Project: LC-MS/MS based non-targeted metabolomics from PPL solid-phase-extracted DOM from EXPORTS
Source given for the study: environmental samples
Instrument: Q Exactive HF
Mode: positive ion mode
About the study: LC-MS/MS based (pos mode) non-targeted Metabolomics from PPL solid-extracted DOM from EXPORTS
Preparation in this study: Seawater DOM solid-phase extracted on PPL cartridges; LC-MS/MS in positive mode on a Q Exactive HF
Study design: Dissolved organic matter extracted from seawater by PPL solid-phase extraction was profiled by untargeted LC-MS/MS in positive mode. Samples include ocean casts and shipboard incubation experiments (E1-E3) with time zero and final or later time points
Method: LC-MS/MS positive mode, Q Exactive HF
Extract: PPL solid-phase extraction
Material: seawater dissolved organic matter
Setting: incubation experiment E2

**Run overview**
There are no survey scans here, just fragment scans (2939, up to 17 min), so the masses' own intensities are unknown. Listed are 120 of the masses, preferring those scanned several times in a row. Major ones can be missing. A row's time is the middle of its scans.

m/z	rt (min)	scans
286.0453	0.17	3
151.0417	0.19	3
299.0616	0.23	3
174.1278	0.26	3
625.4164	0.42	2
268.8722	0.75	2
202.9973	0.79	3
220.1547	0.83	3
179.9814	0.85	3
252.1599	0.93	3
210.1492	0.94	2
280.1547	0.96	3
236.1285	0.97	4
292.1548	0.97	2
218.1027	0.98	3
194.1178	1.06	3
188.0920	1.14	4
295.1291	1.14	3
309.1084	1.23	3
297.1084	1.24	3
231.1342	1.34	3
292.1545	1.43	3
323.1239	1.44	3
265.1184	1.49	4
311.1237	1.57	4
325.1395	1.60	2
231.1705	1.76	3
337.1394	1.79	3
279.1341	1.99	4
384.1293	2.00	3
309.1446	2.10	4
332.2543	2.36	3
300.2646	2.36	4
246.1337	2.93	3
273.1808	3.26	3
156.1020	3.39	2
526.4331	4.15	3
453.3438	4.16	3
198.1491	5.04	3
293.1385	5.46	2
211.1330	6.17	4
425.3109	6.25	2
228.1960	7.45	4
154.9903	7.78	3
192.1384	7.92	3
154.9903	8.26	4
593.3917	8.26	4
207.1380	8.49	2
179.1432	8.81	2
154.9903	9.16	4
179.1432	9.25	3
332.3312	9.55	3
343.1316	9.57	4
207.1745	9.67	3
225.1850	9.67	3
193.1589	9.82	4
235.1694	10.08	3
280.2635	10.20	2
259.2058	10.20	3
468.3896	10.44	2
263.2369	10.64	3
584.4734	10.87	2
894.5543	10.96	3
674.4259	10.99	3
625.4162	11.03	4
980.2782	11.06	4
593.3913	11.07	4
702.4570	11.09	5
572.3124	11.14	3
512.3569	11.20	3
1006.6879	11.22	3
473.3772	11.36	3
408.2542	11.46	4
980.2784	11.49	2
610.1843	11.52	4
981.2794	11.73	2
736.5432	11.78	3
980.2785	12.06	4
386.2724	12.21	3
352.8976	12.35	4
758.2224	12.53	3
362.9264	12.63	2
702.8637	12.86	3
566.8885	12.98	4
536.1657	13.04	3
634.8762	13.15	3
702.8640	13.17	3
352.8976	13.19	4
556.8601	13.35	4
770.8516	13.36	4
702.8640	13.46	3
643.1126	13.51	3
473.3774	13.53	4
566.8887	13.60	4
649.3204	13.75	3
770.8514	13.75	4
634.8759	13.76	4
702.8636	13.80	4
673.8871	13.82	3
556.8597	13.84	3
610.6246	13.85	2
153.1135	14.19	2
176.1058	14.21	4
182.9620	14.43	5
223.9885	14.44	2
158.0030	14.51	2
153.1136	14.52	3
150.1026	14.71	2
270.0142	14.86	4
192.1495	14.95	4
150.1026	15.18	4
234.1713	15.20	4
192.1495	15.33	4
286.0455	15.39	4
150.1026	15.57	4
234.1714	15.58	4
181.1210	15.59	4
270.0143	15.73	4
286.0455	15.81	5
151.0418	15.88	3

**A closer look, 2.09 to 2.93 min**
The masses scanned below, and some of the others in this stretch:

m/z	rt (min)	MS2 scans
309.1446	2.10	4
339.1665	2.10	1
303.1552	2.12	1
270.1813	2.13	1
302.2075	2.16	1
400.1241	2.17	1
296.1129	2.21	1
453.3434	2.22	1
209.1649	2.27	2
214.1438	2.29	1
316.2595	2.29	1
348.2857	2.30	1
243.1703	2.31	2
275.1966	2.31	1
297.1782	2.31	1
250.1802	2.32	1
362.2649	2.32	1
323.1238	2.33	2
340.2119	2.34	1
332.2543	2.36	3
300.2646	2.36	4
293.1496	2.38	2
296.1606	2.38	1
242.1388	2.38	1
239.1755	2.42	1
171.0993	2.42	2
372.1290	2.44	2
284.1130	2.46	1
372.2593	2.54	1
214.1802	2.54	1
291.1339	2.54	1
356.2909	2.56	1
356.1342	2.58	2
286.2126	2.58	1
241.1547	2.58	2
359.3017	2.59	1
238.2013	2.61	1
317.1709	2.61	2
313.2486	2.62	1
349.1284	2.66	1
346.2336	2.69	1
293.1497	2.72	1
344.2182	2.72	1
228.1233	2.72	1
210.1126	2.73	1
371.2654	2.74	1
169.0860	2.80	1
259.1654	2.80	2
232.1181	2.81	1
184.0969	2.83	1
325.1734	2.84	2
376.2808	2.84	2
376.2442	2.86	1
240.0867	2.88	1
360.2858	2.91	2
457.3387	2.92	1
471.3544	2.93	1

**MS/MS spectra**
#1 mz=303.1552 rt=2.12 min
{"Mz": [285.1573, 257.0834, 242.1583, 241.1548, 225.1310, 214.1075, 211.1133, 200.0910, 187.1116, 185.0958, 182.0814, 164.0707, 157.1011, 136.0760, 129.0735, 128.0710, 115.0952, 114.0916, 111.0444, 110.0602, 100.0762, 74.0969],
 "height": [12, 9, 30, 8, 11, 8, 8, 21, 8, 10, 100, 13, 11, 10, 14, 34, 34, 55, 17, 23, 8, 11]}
Ion formula probably C13H23N2O6+. (p = 0.60).
Annotated peaks: 74.0969 = C4H12N+ | 100.0762 = C5H10NO+ | 110.0602 = C6H8NO+ | 111.0444 = C6H7O2+ | 114.0916 = C6H12NO+ | 128.0710 = C6H10NO2+ | 136.0760 = C8H10NO+ | 157.1011 = C12H13+ | 164.0707 = C9H10NO2+ | 182.0814 = C9H12NO3+ | 214.1075 = C10H16NO4+ | 241.1548 = C12H21N2O3+

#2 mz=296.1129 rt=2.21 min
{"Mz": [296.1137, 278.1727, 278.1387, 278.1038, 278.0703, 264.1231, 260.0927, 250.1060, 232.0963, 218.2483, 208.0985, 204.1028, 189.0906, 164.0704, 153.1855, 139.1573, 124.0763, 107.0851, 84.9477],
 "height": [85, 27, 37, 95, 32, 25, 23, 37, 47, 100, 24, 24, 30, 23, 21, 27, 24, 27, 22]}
Ion formula C14H18NO6+; adduct and structure open.

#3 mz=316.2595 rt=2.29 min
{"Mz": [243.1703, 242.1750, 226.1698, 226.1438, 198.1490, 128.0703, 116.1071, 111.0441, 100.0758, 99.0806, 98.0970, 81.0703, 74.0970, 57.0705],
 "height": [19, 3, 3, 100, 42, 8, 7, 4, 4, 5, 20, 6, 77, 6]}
Ion formula probably C16H34N3O3+. This ion alone may not settle the call. (p = 0.51).
Annotated peaks: 57.0705 = C4H9+ | 74.0970 = C4H12N+ | 81.0703 = C6H9+ | 98.0970 = C6H12N+ | 99.0806 = C6H11O+ | 116.1071 = C6H14NO+ | 128.0703 = C6H10NO2+ | 198.1490 = C11H20NO2+ | 243.1703 = C12H23N2O3+

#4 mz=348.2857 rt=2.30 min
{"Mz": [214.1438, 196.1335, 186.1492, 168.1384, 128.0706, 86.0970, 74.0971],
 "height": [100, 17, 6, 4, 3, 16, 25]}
Tentative formulas, best first: C17H38N3O4+ 0.12. Small ions: 86.0970 C5H12N+, 74.0971 C4H12N+. Possible markers: 86.0970 (leucine or isoleucine immonium).

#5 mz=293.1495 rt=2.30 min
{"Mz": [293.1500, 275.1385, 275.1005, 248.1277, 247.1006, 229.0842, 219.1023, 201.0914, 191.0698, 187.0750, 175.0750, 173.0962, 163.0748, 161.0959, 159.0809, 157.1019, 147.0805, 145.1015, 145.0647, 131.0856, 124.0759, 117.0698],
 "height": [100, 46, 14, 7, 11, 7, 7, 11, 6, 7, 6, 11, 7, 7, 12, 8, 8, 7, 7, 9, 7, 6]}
Ion formula probably C15H21N2O4+. (p = 0.60).
Annotated peaks: 117.0698 = C9H9+ | 124.0759 = C7H10NO+ | 131.0856 = C10H11+ | 145.0647 = C10H9O+ | 145.1015 = C11H13+ | 147.0805 = C10H11O+ | 157.1019 = C12H13+ | 159.0809 = C11H11O+ | 161.0959 = C11H13O+ | 173.0962 = C12H13O+ | 175.0750 = C11H11O2+ | 187.0750 = C12H11O2+ | 201.0914 = C13H13O2+ | 219.1023 = C13H15O3+ | 293.1500 = precursor

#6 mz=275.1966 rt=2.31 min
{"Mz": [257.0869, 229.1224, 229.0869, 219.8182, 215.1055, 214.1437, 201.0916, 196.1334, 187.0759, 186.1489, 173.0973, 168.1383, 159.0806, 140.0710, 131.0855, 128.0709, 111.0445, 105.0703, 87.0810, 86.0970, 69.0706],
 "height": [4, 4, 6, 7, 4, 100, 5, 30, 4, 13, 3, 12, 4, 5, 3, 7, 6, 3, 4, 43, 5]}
Likely formula C13H26N2O4 ([M+H]+, ion C13H27N2O4+). (p = 0.77).
Annotated peaks: 69.0706 = C5H9+ | 86.0970 = C5H12N+ | 87.0810 = C5H11O+ | 111.0445 = C6H7O2+ | 128.0709 = C6H10NO2+ | 140.0710 = C7H10NO2+ | 168.1383 = C10H18NO+ | 186.1489 = C10H20NO2+ | 196.1334 = C11H18NO2+ | 214.1437 = C11H20NO3+

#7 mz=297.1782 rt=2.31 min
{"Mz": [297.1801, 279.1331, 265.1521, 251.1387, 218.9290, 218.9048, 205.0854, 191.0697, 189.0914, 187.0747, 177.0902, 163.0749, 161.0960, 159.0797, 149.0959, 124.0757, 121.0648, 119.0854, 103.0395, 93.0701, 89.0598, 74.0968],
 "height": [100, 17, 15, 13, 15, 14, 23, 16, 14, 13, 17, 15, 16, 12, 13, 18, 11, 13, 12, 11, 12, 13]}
Appears at about the same time as scan 6, and together they fit one molecule, C13H26N2O4, as [M+H]+ there and [M+Na]+ here. The ion is then C13H26N2NaO4+.
Annotated peaks: 74.0968 = C4H12N+ | 89.0598 = C4H9O2+ | 93.0701 = C7H9+ | 103.0395 = C4H7O3+ | 119.0854 = C9H11+ | 121.0648 = C8H9O+ | 124.0757 = C7H10NO+ | 149.0959 = C10H13O+ | 161.0960 = C11H13O+ | 163.0749 = C10H11O2+ | 297.1801 = precursor

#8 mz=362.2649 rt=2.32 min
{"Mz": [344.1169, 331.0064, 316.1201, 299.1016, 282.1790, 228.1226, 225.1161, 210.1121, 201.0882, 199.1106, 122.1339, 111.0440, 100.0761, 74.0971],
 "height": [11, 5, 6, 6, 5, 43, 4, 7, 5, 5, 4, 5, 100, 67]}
Small ions: 100.0761 C5H10NO+, 74.0971 C4H12N+.

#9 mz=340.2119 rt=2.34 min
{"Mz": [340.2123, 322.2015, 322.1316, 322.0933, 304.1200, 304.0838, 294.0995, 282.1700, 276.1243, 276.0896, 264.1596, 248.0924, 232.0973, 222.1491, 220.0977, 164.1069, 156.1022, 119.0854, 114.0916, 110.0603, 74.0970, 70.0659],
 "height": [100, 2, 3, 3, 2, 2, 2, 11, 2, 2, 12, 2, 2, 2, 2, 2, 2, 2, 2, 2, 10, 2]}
Ion formula probably C18H30NO5+. (p = 0.76).
Annotated peaks: 70.0659 = C4H8N+ | 74.0970 = C4H12N+ | 110.0603 = C6H8NO+ | 114.0916 = C6H12NO+ | 119.0854 = C9H11+ | 156.1022 = C8H14NO2+ | 164.1069 = C10H14NO+ | 222.1491 = C13H20NO2+ | 264.1596 = C15H22NO3+ | 282.1700 = C15H24NO4+ | 322.2015 = C18H28NO4+ | 340.2123 = precursor

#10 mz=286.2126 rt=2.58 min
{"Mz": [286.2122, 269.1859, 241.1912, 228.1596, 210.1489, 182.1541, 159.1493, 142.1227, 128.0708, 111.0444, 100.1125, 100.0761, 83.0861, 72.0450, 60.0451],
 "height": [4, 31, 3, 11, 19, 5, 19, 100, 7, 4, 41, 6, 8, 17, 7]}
Ion formula C14H28N3O3+; adduct and structure open. (p = 0.98).
Annotated peaks: 60.0451 = C2H6NO+ | 72.0450 = C3H6NO+ | 83.0861 = C6H11+ | 100.0761 = C5H10NO+ | 100.1125 = C6H14N+ | 111.0444 = C6H7O2+ | 128.0708 = C6H10NO2+ | 142.1227 = C8H16NO+ | 159.1493 = C8H19N2O+ | 182.1541 = C11H20NO+ | 210.1489 = C12H20NO2+ | 228.1596 = C12H22NO3+ | 269.1859 = C14H25N2O3+ | 286.2122 = precursor

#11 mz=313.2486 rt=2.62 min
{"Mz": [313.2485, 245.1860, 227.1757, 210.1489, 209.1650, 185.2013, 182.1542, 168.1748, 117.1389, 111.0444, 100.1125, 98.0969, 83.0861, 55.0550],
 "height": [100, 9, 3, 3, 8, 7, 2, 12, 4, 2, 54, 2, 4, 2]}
Likely formula C17H32N2O3 ([M+H]+, ion C17H33N2O3+). (p = 0.88). Class: Fatty Acyls.
Structure candidates for C17H32N2O3 [M+H]+, most likely first: O=C(O)CCCCC(=O)NCCCCCCNC1CCCC1 (in silico), p=0.17 | something else, p=0.83
Annotated peaks: 55.0550 = C4H7+ | 83.0861 = C6H11+ | 100.1125 = C6H14N+ | 117.1389 = C6H17N2+ | 168.1748 = C11H22N+ | 185.2013 = C11H25N2+ | 209.1650 = C12H21N2O+ | 210.1489 = C12H20NO2+ | 227.1757 = C12H23N2O2+ | 245.1860 = C12H25N2O3+ | 313.2485 = precursor

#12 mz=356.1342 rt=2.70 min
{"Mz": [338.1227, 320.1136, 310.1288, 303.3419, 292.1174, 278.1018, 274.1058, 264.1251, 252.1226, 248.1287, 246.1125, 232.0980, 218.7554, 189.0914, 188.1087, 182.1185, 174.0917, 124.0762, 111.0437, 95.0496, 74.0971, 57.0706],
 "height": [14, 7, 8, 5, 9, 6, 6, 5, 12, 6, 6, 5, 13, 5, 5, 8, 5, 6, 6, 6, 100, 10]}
Ion formula C16H22NO8+; adduct and structure open. (p = 0.98).
Annotated peaks: 57.0706 = C4H9+ | 74.0971 = C4H12N+ | 95.0496 = C6H7O+ | 111.0437 = C6H7O2+ | 124.0762 = C7H10NO+ | 174.0917 = C11H12NO+ | 182.1185 = C10H16NO2+ | 189.0914 = C12H13O2+ | 232.0980 = C13H14NO3+ | 246.1125 = C14H16NO3+ | 248.1287 = C14H18NO3+ | 310.1288 = C15H20NO6+ | 320.1136 = C16H18NO6+

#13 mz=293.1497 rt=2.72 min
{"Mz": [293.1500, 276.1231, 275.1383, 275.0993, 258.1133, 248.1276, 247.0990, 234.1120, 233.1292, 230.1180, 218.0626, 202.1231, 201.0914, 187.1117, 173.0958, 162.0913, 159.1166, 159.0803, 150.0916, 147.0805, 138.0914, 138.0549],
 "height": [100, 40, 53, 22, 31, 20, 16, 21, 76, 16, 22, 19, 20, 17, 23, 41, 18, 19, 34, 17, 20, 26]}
Ion formula C15H21N2O4+; adduct and structure open. (p = 0.98).
Structure candidates for C15H20N2O4 [M+H]+, most likely first: Bripiodionen, CC(C)C1OC(=C2C(=O)C(CC(N)=O)N=C2O)C=CC1C, p=0.11 | Epiderstatin, CC1CC(C)C(O)=NC1=CC(=O)CC1CC(=O)N=C(O)C1, p=0.11 | something else, p=0.78
Annotated peaks: 138.0549 = C7H8NO2+ | 138.0914 = C8H12NO+ | 147.0805 = C10H11O+ | 150.0916 = C9H12NO+ | 159.0803 = C11H11O+ | 159.1166 = C12H15+ | 162.0913 = C10H12NO+ | 173.0958 = C12H13O+ | 187.1117 = C13H15O+ | 201.0914 = C13H13O2+ | 202.1231 = C13H16NO+ | 230.1180 = C14H16NO2+ | 233.1292 = C13H17N2O2+ | 258.1133 = C15H16NO3+ | 276.1231 = C15H18NO4+ | 293.1500 = precursor

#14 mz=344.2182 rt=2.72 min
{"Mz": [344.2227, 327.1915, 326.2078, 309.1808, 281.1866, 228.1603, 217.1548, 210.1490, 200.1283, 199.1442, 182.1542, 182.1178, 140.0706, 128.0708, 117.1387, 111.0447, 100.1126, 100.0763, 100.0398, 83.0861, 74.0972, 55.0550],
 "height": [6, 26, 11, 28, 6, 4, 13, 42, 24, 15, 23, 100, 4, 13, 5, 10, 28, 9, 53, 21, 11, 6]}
Likely formula C16H29N3O5 ([M+H]+, ion C16H30N3O5+). (p = 0.95).
Annotated peaks: 55.0550 = C4H7+ | 74.0972 = C4H12N+ | 83.0861 = C6H11+ | 100.0398 = C4H6NO2+ | 100.0763 = C5H10NO+ | 100.1126 = C6H14N+ | 111.0447 = C6H7O2+ | 117.1387 = C6H17N2+ | 128.0708 = C6H10NO2+ | 140.0706 = C7H10NO2+ | 182.1178 = C10H16NO2+ | 182.1542 = C11H20NO+ | 199.1442 = C10H19N2O2+ | 200.1283 = C10H18NO3+ | 210.1490 = C12H20NO2+ | 217.1548 = C10H21N2O3+ | 228.1603 = C12H22NO3+ | 281.1866 = C15H25N2O3+ | 326.2078 = C16H28N3O4+ | 327.1915 = C16H27N2O5+ | 344.2227 = precursor

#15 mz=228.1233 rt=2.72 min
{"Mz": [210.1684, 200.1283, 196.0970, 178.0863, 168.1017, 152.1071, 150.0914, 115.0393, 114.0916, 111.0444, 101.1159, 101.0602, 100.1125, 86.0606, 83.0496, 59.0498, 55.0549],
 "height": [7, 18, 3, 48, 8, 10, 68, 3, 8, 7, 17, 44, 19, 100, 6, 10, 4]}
Ion formula C11H18NO4+; adduct and structure open. (p = 1.00).
Annotated peaks: 55.0549 = C4H7+ | 59.0498 = C3H7O+ | 83.0496 = C5H7O+ | 86.0606 = C4H8NO+ | 100.1125 = C6H14N+ | 101.0602 = C5H9O2+ | 111.0444 = C6H7O2+ | 114.0916 = C6H12NO+ | 150.0914 = C9H12NO+ | 152.1071 = C9H14NO+ | 168.1017 = C9H14NO2+ | 178.0863 = C10H12NO2+ | 200.1283 = C10H18NO3+

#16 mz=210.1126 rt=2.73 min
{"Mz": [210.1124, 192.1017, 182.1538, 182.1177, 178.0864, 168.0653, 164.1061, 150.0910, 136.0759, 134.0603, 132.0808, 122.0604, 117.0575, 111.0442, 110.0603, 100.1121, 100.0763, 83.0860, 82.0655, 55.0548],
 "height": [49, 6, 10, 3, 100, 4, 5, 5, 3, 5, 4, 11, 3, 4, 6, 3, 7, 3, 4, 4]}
Ion formula C11H16NO3+; adduct and structure open. (p = 1.00).
Annotated peaks: 55.0548 = C4H7+ | 82.0655 = C5H8N+ | 100.0763 = C5H10NO+ | 110.0603 = C6H8NO+ | 111.0442 = C6H7O2+ | 122.0604 = C7H8NO+ | 134.0603 = C8H8NO+ | 150.0910 = C9H12NO+ | 178.0864 = C10H12NO2+ | 192.1017 = C11H14NO2+ | 210.1124 = precursor

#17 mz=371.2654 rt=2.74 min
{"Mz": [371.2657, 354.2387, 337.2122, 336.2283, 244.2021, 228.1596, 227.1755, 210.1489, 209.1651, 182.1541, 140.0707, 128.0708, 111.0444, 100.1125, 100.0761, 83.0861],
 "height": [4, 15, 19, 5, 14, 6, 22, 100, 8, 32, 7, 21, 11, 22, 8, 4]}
Ion formula C18H35N4O4+; adduct and structure open. (p = 1.00).
Annotated peaks: 100.0761 = C5H10NO+ | 100.1125 = C6H14N+ | 111.0444 = C6H7O2+ | 128.0708 = C6H10NO2+ | 140.0707 = C7H10NO2+ | 182.1541 = C11H20NO+ | 209.1651 = C12H21N2O+ | 210.1489 = C12H20NO2+ | 227.1755 = C12H23N2O2+ | 228.1596 = C12H22NO3+ | 244.2021 = C12H26N3O2+ | 336.2283 = C18H30N3O3+ | 354.2387 = C18H32N3O4+ | 371.2657 = precursor

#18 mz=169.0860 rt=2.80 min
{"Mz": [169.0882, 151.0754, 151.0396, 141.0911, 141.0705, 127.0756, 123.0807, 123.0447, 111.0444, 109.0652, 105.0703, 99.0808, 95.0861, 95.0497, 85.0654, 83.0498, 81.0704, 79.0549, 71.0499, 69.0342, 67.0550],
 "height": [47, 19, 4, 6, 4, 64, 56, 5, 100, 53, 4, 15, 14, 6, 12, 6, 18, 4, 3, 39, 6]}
Ion formula C9H13O3+; adduct and structure open. (p = 1.00).
Structure candidates for C9H12O3 [M+H]+, most likely first: 3-methyl-2-(3-oxobutyl)-2H-furan-5-one, CC(=O)CCC1OC(=O)C=C1C, p=0.18 | Epoxyoxophorone, CC1(C)CC(=O)C2OC2(C)C1=O, p=0.04 | 2-(3-oxobutyl)cyclopentane-1,3-dione, CC(=O)CCC1C(=O)CCC1=O, p=0.03 | CC(=O)CCC1=C(C)COC1=O (in silico), p=0.03 | something else, p=0.72
Annotated peaks: 67.0550 = C5H7+ | 69.0342 = C4H5O+ | 79.0549 = C6H7+ | 81.0704 = C6H9+ | 83.0498 = C5H7O+ | 85.0654 = C5H9O+ | 95.0497 = C6H7O+ | 95.0861 = C7H11+ | 99.0808 = C6H11O+ | 105.0703 = C8H9+ | 109.0652 = C7H9O+ | 111.0444 = C6H7O2+ | 123.0447 = C7H7O2+ | 123.0807 = C8H11O+ | 127.0756 = C7H11O2+ | 141.0911 = C8H13O2+ | 151.0754 = C9H11O2+ | 169.0882 = precursor

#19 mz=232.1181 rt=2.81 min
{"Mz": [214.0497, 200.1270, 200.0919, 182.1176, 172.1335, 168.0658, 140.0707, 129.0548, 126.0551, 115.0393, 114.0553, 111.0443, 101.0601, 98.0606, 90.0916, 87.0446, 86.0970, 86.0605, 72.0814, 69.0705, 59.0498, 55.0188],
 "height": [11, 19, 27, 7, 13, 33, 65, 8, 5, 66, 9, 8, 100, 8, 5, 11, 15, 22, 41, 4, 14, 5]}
Likely formula C10H17NO5 ([M+H]+, ion C10H18NO5+). (p = 0.98). Class: Carboxylic acids and derivatives.
Annotated peaks: 55.0188 = C3H3O+ | 59.0498 = C3H7O+ | 72.0814 = C4H10N+ | 86.0605 = C4H8NO+ | 86.0970 = C5H12N+ | 87.0446 = C4H7O2+ | 90.0916 = C4H12NO+ | 98.0606 = C5H8NO+ | 101.0601 = C5H9O2+ | 111.0443 = C6H7O2+ | 114.0553 = C5H8NO2+ | 115.0393 = C5H7O3+ | 126.0551 = C6H8NO2+ | 129.0548 = C6H9O3+ | 140.0707 = C7H10NO2+ | 168.0658 = C8H10NO3+ | 200.0919 = C9H14NO4+

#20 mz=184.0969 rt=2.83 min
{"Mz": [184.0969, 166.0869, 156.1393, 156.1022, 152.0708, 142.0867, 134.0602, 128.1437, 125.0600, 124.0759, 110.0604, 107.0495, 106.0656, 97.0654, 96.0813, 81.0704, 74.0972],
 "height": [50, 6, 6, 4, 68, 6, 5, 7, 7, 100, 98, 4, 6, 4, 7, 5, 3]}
Likely formula C9H13NO3 ([M+H]+, ion C9H14NO3+). (p = 0.81).
Annotated peaks: 81.0704 = C6H9+ | 96.0813 = C6H10N+ | 106.0656 = C7H8N+ | 107.0495 = C7H7O+ | 110.0604 = C6H8NO+ | 124.0759 = C7H10NO+ | 125.0600 = C7H9O2+ | 134.0602 = C8H8NO+ | 142.0867 = C7H12NO2+ | 152.0708 = C8H10NO2+ | 166.0869 = C9H12NO2+ | 184.0969 = precursor

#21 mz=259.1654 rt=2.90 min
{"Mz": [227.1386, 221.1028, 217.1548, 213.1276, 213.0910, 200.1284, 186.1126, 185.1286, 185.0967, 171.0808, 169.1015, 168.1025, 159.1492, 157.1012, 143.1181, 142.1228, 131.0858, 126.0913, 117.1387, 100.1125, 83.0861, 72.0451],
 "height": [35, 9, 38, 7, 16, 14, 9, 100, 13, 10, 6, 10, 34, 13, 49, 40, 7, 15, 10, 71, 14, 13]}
Likely formula C12H22N2O4 ([M+H]+, ion C12H23N2O4+). (p = 0.96). Class: Carboxylic acids and derivatives.
Annotated peaks: 72.0451 = C3H6NO+ | 83.0861 = C6H11+ | 100.1125 = C6H14N+ | 117.1387 = C6H17N2+ | 126.0913 = C7H12NO+ | 131.0858 = C10H11+ | 142.1228 = C8H16NO+ | 143.1181 = C7H15N2O+ | 159.1492 = C8H19N2O+ | 168.1025 = C9H14NO2+ | 185.1286 = C9H17N2O2+ | 186.1126 = C9H16NO3+ | 200.1284 = C10H18NO3+ | 217.1548 = C10H21N2O3+

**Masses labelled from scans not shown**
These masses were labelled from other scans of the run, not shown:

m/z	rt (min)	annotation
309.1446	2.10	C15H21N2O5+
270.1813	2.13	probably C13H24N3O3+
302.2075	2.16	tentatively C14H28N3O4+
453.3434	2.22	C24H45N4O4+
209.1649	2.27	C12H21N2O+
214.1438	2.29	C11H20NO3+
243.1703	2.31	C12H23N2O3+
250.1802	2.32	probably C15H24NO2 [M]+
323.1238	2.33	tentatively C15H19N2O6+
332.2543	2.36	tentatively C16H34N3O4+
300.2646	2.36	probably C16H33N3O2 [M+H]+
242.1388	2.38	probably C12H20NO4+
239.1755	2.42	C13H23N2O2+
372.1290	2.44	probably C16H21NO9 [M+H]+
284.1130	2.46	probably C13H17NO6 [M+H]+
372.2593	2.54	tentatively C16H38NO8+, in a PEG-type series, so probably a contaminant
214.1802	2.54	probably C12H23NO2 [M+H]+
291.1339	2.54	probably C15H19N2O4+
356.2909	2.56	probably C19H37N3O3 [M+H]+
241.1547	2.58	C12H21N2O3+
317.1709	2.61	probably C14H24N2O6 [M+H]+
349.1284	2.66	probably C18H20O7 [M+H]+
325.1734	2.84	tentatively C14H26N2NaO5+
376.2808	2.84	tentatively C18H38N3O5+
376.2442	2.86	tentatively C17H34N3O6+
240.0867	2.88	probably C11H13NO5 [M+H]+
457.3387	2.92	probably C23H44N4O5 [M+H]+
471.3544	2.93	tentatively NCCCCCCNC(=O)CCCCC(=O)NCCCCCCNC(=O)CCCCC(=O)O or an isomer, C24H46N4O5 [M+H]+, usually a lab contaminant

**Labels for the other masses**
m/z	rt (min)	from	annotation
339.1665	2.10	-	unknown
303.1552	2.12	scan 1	tentatively C13H23N2O6+
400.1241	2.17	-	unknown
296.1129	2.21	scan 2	probably C14H18NO6+
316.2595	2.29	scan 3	tentatively C16H34N3O3+
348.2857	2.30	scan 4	unknown
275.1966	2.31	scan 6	probably C13H26N2O4 [M+H]+
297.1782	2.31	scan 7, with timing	probably [M+Na]+ of the molecule that gives 275.1966 (C13H26N2O4)
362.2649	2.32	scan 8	unknown
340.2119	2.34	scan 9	tentatively C18H30NO5+
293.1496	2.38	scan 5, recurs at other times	tentatively C15H21N2O4+ (perhaps background, or a peak's tail)
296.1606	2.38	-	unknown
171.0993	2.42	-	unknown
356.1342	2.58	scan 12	C16H22NO8+
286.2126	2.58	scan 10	C14H28N3O3+
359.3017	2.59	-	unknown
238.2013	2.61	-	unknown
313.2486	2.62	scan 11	probably C17H32N2O3 [M+H]+
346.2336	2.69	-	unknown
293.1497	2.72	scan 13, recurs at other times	C15H21N2O4+ (perhaps background, or a peak's tail)
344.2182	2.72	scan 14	probably C16H29N3O5 [M+H]+
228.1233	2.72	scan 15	C11H18NO4+
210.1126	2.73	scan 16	C11H16NO3+
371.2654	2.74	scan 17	C18H35N4O4+
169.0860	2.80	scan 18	C9H13O3+
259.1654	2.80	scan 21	probably C12H22N2O4 [M+H]+
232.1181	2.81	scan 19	probably C10H17NO5 [M+H]+
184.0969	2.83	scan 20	probably C9H13NO3 [M+H]+
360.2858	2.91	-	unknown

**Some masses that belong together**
- At 2.31 min, 2 masses probably come from one molecule, C13H26N2O4: 275.1966 [M+H]+ and 297.1782 [M+Na]+.